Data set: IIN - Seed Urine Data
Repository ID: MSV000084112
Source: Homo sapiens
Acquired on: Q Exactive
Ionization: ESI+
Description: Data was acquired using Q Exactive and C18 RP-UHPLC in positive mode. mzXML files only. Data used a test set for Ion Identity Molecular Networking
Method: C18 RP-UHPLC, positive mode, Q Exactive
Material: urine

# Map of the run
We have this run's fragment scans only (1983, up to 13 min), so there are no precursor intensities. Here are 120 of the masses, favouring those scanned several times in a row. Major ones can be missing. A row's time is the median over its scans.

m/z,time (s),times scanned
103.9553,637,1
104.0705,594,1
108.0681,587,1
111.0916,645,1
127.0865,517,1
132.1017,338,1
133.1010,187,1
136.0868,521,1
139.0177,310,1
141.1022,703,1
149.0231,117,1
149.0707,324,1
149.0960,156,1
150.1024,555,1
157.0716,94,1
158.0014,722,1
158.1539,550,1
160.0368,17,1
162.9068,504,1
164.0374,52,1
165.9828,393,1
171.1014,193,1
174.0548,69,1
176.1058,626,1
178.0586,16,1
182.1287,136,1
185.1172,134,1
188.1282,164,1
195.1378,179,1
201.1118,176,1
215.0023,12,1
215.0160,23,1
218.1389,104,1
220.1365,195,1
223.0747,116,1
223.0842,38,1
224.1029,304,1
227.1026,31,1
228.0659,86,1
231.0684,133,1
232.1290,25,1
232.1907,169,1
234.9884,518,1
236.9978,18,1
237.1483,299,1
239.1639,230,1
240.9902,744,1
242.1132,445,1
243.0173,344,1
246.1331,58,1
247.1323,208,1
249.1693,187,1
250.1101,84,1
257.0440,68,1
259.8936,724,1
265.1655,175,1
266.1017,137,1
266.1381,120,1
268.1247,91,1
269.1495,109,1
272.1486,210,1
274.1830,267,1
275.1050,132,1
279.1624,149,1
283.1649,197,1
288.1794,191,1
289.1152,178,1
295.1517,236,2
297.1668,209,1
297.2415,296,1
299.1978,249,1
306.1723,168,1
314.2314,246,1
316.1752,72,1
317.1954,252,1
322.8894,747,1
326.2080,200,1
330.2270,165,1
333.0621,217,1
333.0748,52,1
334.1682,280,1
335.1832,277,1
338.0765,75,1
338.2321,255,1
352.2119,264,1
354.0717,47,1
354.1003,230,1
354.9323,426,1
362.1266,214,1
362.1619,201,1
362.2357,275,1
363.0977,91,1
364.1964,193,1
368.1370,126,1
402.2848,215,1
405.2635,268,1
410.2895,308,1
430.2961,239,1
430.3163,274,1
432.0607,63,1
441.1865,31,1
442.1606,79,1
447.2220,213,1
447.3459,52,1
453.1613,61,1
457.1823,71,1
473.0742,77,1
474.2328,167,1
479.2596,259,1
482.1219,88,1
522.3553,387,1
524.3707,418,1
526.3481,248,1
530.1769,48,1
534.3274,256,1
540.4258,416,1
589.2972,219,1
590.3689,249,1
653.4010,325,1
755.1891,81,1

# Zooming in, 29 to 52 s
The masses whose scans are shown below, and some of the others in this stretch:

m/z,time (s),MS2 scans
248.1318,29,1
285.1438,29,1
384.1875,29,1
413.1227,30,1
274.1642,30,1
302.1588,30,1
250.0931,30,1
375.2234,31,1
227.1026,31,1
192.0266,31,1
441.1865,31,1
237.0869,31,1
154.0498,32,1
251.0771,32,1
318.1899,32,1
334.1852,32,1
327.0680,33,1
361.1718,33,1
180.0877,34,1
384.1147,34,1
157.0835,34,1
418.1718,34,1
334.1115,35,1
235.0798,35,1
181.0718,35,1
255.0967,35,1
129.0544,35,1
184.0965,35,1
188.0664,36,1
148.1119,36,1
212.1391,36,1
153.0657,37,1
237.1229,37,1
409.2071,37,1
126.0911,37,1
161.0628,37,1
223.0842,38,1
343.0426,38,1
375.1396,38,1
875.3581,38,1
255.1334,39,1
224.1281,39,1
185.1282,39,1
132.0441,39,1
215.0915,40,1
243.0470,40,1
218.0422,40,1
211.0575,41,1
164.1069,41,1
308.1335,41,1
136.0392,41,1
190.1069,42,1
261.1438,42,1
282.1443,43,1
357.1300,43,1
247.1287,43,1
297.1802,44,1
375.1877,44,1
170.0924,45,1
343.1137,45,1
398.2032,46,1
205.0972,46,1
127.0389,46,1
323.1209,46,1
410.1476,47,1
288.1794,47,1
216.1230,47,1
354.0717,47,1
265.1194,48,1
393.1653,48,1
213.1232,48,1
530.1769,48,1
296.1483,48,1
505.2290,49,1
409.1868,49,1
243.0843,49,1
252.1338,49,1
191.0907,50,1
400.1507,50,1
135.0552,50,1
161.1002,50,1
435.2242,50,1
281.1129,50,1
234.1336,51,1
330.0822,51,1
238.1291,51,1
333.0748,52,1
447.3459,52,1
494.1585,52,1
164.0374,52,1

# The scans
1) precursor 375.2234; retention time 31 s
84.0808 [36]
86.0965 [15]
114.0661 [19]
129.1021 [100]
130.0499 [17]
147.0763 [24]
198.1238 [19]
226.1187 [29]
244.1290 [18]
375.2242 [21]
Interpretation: Tentatively Asp-Lys-Ile, CCC(C)C(NC(=O)C(CCCCN)NC(=O)C(N)CC(=O)O)C(=O)O or a related isomer (C16H30N4O6, [M+H]+).
Peak assignments:
  84.0808 C5H10N+
  86.0965 C5H12N+
  114.0661 C4H8N3O+
  129.1021 C6H13N2O+
  130.0499 C5H8NO3+
  147.0763 C5H11N2O3+
  198.1238 C9H16N3O2+
  226.1187 C10H16N3O3+
  244.1290 C10H18N3O4+
  375.2242 precursor

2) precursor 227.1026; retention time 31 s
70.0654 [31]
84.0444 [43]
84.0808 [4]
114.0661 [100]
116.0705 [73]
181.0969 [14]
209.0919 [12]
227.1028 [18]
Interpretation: C10H15N2O4+; most likely C10H14N2O4 as [M+H]+. No structure assigned.
Peak assignments:
  70.0654 C4H8N+
  84.0444 C4H6NO+
  84.0808 C5H10N+
  116.0705 C5H10NO2+
  181.0969 C9H13N2O2+ (CH2O2 lost)
  209.0919 C10H13N2O3+ (H2O lost)
  227.1028 precursor

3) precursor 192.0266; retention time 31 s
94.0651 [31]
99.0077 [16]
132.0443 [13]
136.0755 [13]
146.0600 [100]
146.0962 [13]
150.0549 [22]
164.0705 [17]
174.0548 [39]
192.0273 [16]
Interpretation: Composition C7H7NNaO4+; not identified further. Another ion of the same compound would help confirm this.

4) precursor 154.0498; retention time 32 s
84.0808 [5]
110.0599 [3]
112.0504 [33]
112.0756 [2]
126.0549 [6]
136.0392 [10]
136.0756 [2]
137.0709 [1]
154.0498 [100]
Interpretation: C7H8NO3+; most likely C7H7NO3 as [M+H]+. No structure assigned.

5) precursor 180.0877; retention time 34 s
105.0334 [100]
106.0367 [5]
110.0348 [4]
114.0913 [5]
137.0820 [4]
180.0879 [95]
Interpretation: C7H10N5O+; most likely C7H9N5O as [M+H]+. No structure assigned.

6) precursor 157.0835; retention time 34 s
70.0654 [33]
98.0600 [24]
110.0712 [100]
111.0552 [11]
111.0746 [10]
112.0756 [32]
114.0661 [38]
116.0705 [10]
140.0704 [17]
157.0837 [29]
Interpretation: Fragments with one fitting formula: 116.0705 C5H10NO2+, 114.0661 C4H8N3O+, 112.0756 C6H10NO+, 111.0552 C5H7N2O+, 110.0712 C5H8N3+, 98.0600 C5H8NO+. Possible markers: 110.0712 (histidine immonium). No formula scored well. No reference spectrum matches.

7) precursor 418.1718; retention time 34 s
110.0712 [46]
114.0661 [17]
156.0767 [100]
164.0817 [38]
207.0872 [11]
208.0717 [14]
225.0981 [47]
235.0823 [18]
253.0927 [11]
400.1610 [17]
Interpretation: Tentatively NC(CC(=O)O)C(=O)NC(Cc1cnc[nH]1)C(=O)NC(Cc1ccccc1)C(=O)O or a related isomer (C19H23N5O6, [M+H]+).
Peak assignments:
  110.0712 C5H8N3+
  114.0661 C4H8N3O+
  156.0767 C6H10N3O2+
  164.0817 C8H10N3O+
  207.0872 C9H11N4O2+
  208.0717 C9H10N3O3+
  225.0981 C9H13N4O3+
  235.0823 C10H11N4O3+
  253.0927 C10H13N4O4+
  400.1610 C19H22N5O5+ (H2O lost)
Candidates for C19H23N5O6 [M+H]+, with the chance of each:
  NC(CC(=O)O)C(=O)NC(Cc1cnc[nH]1)C(=O)NC(Cc1ccccc1)C(=O)O: 26%
  other: 74%

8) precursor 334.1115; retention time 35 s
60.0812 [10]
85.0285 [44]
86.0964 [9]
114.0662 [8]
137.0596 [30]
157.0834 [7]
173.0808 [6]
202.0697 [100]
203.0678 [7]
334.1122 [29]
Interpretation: C12H17N5NaO5+; most likely C12H17N5O5 as [M+Na]+. No structure assigned.
Peak assignments:
  60.0812 C3H10N+
  85.0285 C4H5O2+
  86.0964 C5H12N+
  114.0662 C4H8N3O+
  137.0596 C8H9O2+
  157.0834 C6H14NaO3+
  173.0808 C8H13O4+
  202.0697 C7H9N5NaO+
  334.1122 precursor
Candidates for C12H17N5O5 [M+Na]+, with the chance of each:
  N2,N2-Dimethylguanosine, CN(C)c1nc2c(ncn2C2OC(CO)C(O)C2O)c(=O)[nH]1: 23%
  other: 77%

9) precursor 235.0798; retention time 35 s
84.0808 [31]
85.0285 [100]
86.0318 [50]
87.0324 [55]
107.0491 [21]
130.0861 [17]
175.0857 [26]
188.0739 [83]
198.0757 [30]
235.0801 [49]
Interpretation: C8H12N4NaO3+; most likely C8H12N4O3 as [M+Na]+. No structure assigned. Another ion of the same compound would help confirm this.
Peak assignments:
  84.0808 C5H10N+
  85.0285 C4H5O2+
  130.0861 C6H12NO2+
  235.0801 precursor

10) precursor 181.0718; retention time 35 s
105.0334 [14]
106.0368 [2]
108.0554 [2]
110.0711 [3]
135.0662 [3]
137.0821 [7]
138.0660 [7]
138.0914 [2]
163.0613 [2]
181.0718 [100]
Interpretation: Composition C7H9N4O2+; not identified further. Class: Imidazopyrimidines.
Peak assignments:
  108.0554 C5H6N3+ (C2H3NO2 lost)
  110.0711 C5H8N3+ (C2HNO2 lost)
  135.0662 C6H7N4+ (CH2O2 lost)
  137.0821 C6H9N4+ (CO2 lost)
  138.0660 C6H8N3O+ (HNCO lost)
  163.0613 C7H7N4O+ (H2O lost)
  181.0718 precursor

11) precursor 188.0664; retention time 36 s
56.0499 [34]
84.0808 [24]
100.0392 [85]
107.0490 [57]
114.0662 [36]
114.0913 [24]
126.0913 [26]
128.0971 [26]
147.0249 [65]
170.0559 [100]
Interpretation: Composition C6H10N3O4+; not identified further.

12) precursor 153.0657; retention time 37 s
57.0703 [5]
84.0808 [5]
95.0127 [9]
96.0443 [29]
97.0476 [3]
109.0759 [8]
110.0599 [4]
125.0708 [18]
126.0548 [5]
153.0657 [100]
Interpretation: [M+H]+ of C7H8N2O2; best candidate, uncertain: N1-Methyl-2-pyridone-5-carboxamide, Cn1cc(C(N)=O)ccc1=O.
Peak assignments:
  57.0703 C4H9+ (C3N2O2 lost)
  95.0127 C5H3O2+ (C2H6N2 lost)
  96.0443 C5H6NO+ (C2H3NO lost)
  109.0759 C6H9N2+ (CO2 lost)
  110.0599 C6H8NO+ (HNCO lost)
  125.0708 C6H9N2O+ (CO lost)
  126.0548 C6H8NO2+ (HCN lost)
  153.0657 precursor
Candidates for C7H8N2O2 [M+H]+, with the chance of each:
  N1-Methyl-2-pyridone-5-carboxamide, Cn1cc(C(N)=O)ccc1=O: 52%
  other: 48%

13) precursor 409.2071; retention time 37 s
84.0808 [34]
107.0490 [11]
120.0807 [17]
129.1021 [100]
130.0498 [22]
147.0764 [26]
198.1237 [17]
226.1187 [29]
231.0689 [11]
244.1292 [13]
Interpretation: Tentatively Asp-Lys-Phe, NCCCCC(NC(=O)C(N)CC(=O)O)C(=O)NC(Cc1ccccc1)C(=O)O or a related isomer (C19H28N4O6, [M+H]+). Class: Polypeptides.
Peak assignments:
  84.0808 C5H10N+
  107.0490 C7H7O+
  120.0807 C8H10N+
  129.1021 C6H13N2O+
  130.0498 C5H8NO3+
  147.0764 C5H11N2O3+
  198.1237 C9H16N3O2+
  226.1187 C10H16N3O3+
  231.0689 C16H9NO+•
  244.1292 C10H18N3O4+

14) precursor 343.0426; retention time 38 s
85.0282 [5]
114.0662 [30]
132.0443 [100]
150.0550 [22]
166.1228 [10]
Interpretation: Fragments with one fitting formula: 114.0662 C4H8N3O+. No formula scored well. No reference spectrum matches.

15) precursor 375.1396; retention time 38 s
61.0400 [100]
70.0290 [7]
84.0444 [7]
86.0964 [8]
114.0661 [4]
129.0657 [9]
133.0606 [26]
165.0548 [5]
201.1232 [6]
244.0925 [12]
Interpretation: Tentatively COc1cc(NC(C)=O)ccc1OC1OC(C(=O)O)C(O)C(O)C1O or a related isomer (C15H19NO9, [M+NH4]+). This scan alone may not settle the call.
Peak assignments:
  70.0290 C3H4NO+
  84.0444 C4H6NO+
  86.0964 C5H12N+
  129.0657 C5H9N2O2+
  133.0606 C4H9N2O3+
  165.0548 C9H9O3+
  201.1232 C9H17N2O3+

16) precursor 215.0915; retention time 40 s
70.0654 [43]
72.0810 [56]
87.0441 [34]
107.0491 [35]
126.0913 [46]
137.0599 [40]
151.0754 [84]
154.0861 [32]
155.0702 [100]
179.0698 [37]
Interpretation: Precursor loses 2 H2O to 179.0698, C2H4O2 to 155.0702, CH2O2 + H2O to 151.0754. Fragments with one fitting formula: 155.0702 C8H11O3+, 154.0861 C8H12NO2+, 107.0491 C7H7O+, 87.0441 C4H7O2+, 72.0810 C4H10N+, 70.0654 C4H8N+. Possible markers: 70.0654 (proline immonium). No formula scored well. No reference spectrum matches.

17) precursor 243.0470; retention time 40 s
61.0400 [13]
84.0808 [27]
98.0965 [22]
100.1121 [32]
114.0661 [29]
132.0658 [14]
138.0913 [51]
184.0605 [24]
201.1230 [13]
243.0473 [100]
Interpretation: No formula scored well. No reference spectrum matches.

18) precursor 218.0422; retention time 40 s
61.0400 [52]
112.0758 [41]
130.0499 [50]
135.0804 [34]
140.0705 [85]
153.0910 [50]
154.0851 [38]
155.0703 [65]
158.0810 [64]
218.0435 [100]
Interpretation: Best ion formula, uncertain: C9H9NNaO4+. Another ion of the same compound would help confirm this. Some main peaks are unassigned, so the spectrum may be mixed.

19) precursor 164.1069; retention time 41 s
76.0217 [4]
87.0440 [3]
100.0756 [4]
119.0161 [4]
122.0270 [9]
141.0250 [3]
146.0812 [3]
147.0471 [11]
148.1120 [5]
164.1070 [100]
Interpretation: Best ion formula, uncertain: C10H14NO+.

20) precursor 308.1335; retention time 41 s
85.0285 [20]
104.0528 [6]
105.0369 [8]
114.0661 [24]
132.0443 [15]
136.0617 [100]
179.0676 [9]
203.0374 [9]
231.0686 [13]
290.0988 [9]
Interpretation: Fragments with one fitting formula: 136.0617 C5H6N5+, 114.0661 C4H8N3O+, 85.0285 C4H5O2+. Possible markers: 136.0617 (protonated adenine). No formula scored well. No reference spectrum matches.

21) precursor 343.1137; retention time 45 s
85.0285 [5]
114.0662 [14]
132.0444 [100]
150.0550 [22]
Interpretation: C14H19N2O8+; most likely C14H15NO8 as [M+NH4]+. No structure assigned. Class: Organooxygen compounds.
Peak assignments:
  85.0285 C4H5O2+
  132.0444 C8H6NO+
  150.0550 C8H8NO2+
Candidates for C14H15NO8 [M+NH4]+, with the chance of each:
  O=C1Nc2ccccc2C1OC1OC(C(=O)O)C(O)C(O)C1O (in silico): 15%
  other: 85%

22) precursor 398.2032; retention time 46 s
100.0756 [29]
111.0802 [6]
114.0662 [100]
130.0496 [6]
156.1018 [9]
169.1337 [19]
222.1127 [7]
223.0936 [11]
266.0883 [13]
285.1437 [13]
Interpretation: Fragments with one fitting formula: 169.1337 C9H17N2O+, 156.1018 C8H14NO2+, 130.0496 C5H8NO3+, 114.0662 C4H8N3O+, 111.0802 C7H11O+, 100.0756 C5H10NO+. Tentative formulas, best first: C17H28N5O6+, score 0.15. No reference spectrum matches.

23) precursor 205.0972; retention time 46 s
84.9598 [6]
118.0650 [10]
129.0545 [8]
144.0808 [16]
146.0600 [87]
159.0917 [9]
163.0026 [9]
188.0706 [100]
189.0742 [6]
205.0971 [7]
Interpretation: Neutral formula C11H12N2O2 ([M+H]+); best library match Tryptophan, SMILES c1cccc2[nH]cc(CC(N)C(=O)O)c12. The spectrum does not separate it from O=C(O)CNCc1c[nH]c2ccccc12.
Peak assignments:
  118.0650 C8H8N+ (C3H5NO2 lost)
  144.0808 C10H10N+ (CH3NO2 lost)
  146.0600 C9H8NO+ (C2H5NO lost)
  159.0917 C10H11N2+ (CH2O2 lost)
  188.0706 C11H10NO2+ (NH3 lost)
  205.0971 precursor

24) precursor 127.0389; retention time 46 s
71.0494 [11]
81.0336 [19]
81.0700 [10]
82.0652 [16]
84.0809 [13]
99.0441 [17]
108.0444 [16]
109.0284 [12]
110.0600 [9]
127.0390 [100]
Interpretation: Precursor loses H2O to 109.0284, CO to 99.0441, CH2O2 to 81.0336. Fragments with one fitting formula: 109.0284 C6H5O2+, 99.0441 C5H7O2+, 81.0336 C5H5O+, 71.0494 C4H7O+. No formula scored well. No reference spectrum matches.

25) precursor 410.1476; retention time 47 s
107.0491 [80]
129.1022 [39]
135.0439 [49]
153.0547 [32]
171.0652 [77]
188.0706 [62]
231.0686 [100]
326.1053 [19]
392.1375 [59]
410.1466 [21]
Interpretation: Precursor loses H2O to 392.1375. Tentative formulas, best first: C19H25ClN3O5+, score 0.59. Top candidate: [M+H]+ of C19H24ClN3O5. Under C19H25ClN3O5+: fragment formulas: 392.1375 C19H23ClN3O4+, 326.1053 C18H17ClN3O+, 231.0686 C13H12ClN2+, 188.0706 C11H10NO2+, 171.0652 C8H11O4+, 153.0547 C8H9O3+, 135.0439 C8H7O2+, 129.1022 C6H13N2O+, 107.0491 C7H7O+. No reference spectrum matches.

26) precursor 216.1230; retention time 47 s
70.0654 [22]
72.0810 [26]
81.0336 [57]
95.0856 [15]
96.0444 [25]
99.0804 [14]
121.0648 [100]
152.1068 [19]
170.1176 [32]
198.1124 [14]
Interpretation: C10H18NO4+; most likely C10H17NO4 as [M+H]+. No structure assigned.
Peak assignments:
  70.0654 C4H8N+
  72.0810 C4H10N+
  81.0336 C5H5O+
  95.0856 C7H11+
  96.0444 C5H6NO+
  99.0804 C6H11O+
  121.0648 C8H9O+
  152.1068 C9H14NO+ (CH2O2 + H2O lost)
  170.1176 C9H16NO2+ (CH2O2 lost)
  198.1124 C10H16NO3+ (H2O lost)

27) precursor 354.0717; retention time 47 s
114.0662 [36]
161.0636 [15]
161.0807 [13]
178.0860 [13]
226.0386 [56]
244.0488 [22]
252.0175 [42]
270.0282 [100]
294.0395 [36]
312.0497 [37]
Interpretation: Reads as metal adduct ion.

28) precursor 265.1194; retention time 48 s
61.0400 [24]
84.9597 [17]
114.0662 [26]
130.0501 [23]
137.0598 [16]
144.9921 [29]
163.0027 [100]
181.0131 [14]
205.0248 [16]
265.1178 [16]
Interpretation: Fragments with one fitting formula: 130.0501 C5H8NO3+, 114.0662 C4H8N3O+. No formula scored well. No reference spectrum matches.

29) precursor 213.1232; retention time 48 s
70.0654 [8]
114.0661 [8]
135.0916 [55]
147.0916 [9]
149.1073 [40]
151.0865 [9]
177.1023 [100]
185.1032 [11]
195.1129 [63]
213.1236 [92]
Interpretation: C10H17N2O3+; most likely C10H16N2O3 as [M+H]+. No structure assigned.
Peak assignments:
  70.0654 C4H8N+
  135.0916 C8H11N2+ (C2H6O3 lost)
  147.0916 C9H11N2+
  149.1073 C9H13N2+ (CH2O2 + H2O lost)
  151.0865 C8H11N2O+ (C2H6O2 lost)
  177.1023 C10H13N2O+ (2 H2O lost)
  195.1129 C10H15N2O2+ (H2O lost)
  213.1236 precursor
Candidates for C10H16N2O3 [M+H]+, with the chance of each:
  Cc1cnc(C)c(CC(O)C(O)CO)n1 (in silico): 8%
  4-(5,6-dimethylpyrazin-2-yl)butane-1,2,3-triol, Cc1ncc(CC(O)C(O)CO)nc1C: 7%
  Cc1cnc(CC(O)C(O)CO)c(C)n1 (in silico): 4%
  other: 81%

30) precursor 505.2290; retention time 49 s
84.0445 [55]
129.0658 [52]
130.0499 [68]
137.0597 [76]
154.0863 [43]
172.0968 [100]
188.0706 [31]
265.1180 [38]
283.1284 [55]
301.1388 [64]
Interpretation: C24H33N4O8+; most likely C24H32N4O8 as [M+H]+. No structure assigned. Class: Carboxylic acids and derivatives.
Peak assignments:
  84.0445 C4H6NO+
  129.0658 C5H9N2O2+
  130.0499 C5H8NO3+
  137.0597 C8H9O2+
  154.0863 C8H12NO2+
  172.0968 C8H14NO3+
  188.0706 C11H10NO2+
  265.1180 C13H17N2O4+
  283.1284 C13H19N2O5+
  301.1388 C13H21N2O6+

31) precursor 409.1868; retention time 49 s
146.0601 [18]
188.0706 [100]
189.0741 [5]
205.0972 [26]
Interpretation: Elutes with scan 23, and the two masses fit one molecule, C11H12N2O2, as [M+H]+ there and [2M+H]+ here. So this ion is probably C22H25N4O4+.
Peak assignments:
  146.0601 C9H8NO+
  188.0706 C11H10NO2+
  205.0972 C11H13N2O2+

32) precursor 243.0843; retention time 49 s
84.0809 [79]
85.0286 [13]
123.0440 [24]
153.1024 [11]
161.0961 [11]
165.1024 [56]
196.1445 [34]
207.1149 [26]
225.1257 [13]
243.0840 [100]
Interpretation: Fragments with one fitting formula: 85.0286 C4H5O2+, 84.0809 C5H10N+. Possible markers: 84.0809 (lysine or pipecolate immonium). No formula scored well. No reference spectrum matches.

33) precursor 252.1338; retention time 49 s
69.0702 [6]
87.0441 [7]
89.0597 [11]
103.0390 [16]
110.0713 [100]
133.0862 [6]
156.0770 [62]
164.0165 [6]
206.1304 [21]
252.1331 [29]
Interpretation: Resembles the [M+H]+ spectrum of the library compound (CCCCC(=O)NC(Cc1c[nH]cn1)C(=O)O, m/z 240.1343); the precursor differs by +C. Ion C12H18N3O3+, neutral C12H17N3O3. The scaffold is a hypothesis.
Peak assignments:
  69.0702 C5H9+
  110.0713 C5H8N3+
  156.0770 C6H10N3O2+ (C6H8O lost)
  252.1331 precursor

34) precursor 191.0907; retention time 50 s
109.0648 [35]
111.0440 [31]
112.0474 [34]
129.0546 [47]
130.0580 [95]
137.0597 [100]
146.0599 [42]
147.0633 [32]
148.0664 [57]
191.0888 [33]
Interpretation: C8H15O5+; most likely C8H14O5 as [M+H]+. No structure assigned.

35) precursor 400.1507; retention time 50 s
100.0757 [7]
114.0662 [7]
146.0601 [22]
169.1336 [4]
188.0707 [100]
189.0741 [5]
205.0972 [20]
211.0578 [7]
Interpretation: Fragments with one fitting formula: 114.0662 C4H8N3O+, 100.0757 C5H10NO+. Tentative formulas, best first: C20H22N3O6+, score 0.42. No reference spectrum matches.

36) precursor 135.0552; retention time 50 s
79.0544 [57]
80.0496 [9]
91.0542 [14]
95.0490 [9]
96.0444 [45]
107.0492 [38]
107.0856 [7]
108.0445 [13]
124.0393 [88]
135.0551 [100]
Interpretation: Best ion formula, uncertain: C7H7N2O+.

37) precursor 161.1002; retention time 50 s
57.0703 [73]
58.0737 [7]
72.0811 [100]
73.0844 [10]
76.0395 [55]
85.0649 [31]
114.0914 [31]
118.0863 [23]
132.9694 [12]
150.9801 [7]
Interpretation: C7H14NO3+; most likely C7H13NO3 as [M+H]+. No structure assigned. What was isolated is the M+1 isotope of that ion.

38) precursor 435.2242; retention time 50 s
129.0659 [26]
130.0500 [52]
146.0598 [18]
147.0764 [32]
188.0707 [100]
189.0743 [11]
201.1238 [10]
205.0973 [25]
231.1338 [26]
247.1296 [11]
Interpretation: Best ion formula, uncertain: C21H31N4O6+.
Peak assignments:
  129.0659 C5H9N2O2+
  130.0500 C5H8NO3+
  146.0598 C9H8NO+
  147.0764 C5H11N2O3+
  188.0707 C11H10NO2+
  201.1238 C9H17N2O3+
  205.0973 C11H13N2O2+
  231.1338 C10H19N2O4+
  247.1296 C10H19N2O5+

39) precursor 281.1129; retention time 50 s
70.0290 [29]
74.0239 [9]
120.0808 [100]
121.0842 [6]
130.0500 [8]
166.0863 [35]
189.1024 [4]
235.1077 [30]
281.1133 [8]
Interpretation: Composition C13H17N2O5+; not identified further.
Peak assignments:
  70.0290 C3H4NO+
  74.0239 C2H4NO2+
  120.0808 C8H10N+
  130.0500 C5H8NO3+
  166.0863 C9H12NO2+
  189.1024 C11H13N2O+ (C2H4O4 lost)
  235.1077 C12H15N2O3+ (CH2O2 lost)
  281.1133 precursor

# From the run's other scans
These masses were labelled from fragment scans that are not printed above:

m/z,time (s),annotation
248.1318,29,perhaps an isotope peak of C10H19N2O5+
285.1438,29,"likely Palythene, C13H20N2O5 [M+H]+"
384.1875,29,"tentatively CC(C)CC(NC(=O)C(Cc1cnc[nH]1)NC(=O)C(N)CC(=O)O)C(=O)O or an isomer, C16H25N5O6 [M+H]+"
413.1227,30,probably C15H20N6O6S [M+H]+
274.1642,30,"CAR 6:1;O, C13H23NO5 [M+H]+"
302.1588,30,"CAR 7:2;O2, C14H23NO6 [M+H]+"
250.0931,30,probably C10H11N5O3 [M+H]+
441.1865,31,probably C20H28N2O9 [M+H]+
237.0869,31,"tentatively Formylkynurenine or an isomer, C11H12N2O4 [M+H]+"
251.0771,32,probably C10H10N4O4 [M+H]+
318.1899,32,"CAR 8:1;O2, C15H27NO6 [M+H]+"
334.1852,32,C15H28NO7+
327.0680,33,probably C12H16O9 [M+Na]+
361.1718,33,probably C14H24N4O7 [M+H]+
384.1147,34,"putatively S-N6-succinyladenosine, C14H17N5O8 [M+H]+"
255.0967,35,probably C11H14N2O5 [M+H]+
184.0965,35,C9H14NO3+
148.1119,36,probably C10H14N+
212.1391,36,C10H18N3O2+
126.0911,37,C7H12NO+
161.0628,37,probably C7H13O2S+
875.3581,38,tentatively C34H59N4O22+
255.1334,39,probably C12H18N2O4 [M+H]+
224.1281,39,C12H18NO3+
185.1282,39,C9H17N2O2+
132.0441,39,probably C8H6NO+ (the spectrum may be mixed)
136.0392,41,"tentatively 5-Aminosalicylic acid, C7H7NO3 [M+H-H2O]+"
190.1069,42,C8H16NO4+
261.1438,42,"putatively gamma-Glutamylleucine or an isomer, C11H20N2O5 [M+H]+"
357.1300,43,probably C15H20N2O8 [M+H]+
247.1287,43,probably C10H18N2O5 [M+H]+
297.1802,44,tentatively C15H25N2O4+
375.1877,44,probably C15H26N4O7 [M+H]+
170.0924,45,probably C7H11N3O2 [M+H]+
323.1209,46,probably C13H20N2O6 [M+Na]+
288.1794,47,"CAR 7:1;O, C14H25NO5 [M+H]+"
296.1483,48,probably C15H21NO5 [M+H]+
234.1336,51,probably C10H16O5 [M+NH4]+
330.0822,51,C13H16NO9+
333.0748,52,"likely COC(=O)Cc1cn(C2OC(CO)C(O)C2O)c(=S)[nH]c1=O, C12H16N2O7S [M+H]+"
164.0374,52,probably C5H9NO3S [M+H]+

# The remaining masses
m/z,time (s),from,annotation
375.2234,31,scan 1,"tentatively Asp-Lys-Ile or an isomer, C16H30N4O6 [M+H]+"
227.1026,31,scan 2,probably C10H14N2O4 [M+H]+
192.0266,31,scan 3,probably C7H7NNaO4+
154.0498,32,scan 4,probably C7H7NO3 [M+H]+
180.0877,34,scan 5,probably C7H9N5O [M+H]+
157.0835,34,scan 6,no label
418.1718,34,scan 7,"tentatively NC(CC(=O)O)C(=O)NC(Cc1cnc[nH]1)C(=O)NC(Cc1ccccc1)C(=O)O or an isomer, C19H23N5O6 [M+H]+"
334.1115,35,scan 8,probably C12H17N5O5 [M+Na]+
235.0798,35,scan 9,probably C8H12N4O3 [M+Na]+
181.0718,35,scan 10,C7H9N4O2+
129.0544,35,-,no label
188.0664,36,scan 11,probably C6H10N3O4+
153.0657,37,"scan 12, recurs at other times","tentatively N1-Methyl-2-pyridone-5-carboxamide, C7H8N2O2 [M+H]+ (perhaps background, or a peak's tail)"
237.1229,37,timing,probably [M+H-H2O]+ of the molecule that gives 255.1334 (C12H18N2O4)
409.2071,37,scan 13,"tentatively Asp-Lys-Phe or an isomer, C19H28N4O6 [M+H]+"
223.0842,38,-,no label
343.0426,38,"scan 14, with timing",probably [M+K]+ of the molecule that gives 327.0680 (C12H16O9)
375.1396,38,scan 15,"tentatively COc1cc(NC(C)=O)ccc1OC1OC(C(=O)O)C(O)C(O)C1O or an isomer, C15H19NO9 [M+NH4]+"
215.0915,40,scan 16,no label
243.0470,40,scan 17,no label
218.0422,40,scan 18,tentatively C9H9NNaO4+ (the spectrum may be mixed)
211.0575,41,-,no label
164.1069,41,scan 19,tentatively C10H14NO+
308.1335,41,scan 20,no label
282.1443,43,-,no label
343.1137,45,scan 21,probably C14H15NO8 [M+NH4]+
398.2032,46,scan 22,no label
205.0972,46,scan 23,"putatively Tryptophan or an isomer, C11H12N2O2 [M+H]+"
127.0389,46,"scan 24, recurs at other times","no label (perhaps background, or a peak's tail)"
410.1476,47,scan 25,no label
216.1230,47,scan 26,probably C10H17NO4 [M+H]+
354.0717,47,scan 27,probably a metal adduct ion
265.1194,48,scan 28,no label
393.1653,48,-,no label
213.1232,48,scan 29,probably C10H16N2O3 [M+H]+
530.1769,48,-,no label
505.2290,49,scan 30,probably C24H32N4O8 [M+H]+
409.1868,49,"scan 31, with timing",probably [2M+H]+ of the molecule that gives 205.0972 (putatively Tryptophan or an isomer)
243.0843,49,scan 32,no label
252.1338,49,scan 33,probably C12H17N3O3 [M+H]+
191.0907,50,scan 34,probably C8H14O5 [M+H]+
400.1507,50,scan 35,no label
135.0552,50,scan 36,tentatively C7H7N2O+
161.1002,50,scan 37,perhaps an isotope peak of C7H14NO3+
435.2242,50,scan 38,tentatively C21H31N4O6+
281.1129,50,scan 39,C13H17N2O5+
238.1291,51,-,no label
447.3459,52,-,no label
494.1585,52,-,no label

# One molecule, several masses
- At 33 s, 2 masses probably come from one molecule, C12H16O9: 327.0680 [M+Na]+ and 343.0426 [M+K]+.
- At 39 s, 2 masses probably come from one molecule, C12H18N2O4: 255.1334 [M+H]+ and 237.1229 [M+H-H2O]+.
- At 46 s, 2 masses probably come from one molecule, putatively Tryptophan or an isomer (C11H12N2O2): 205.0972 [M+H]+ and 409.1868 [2M+H]+.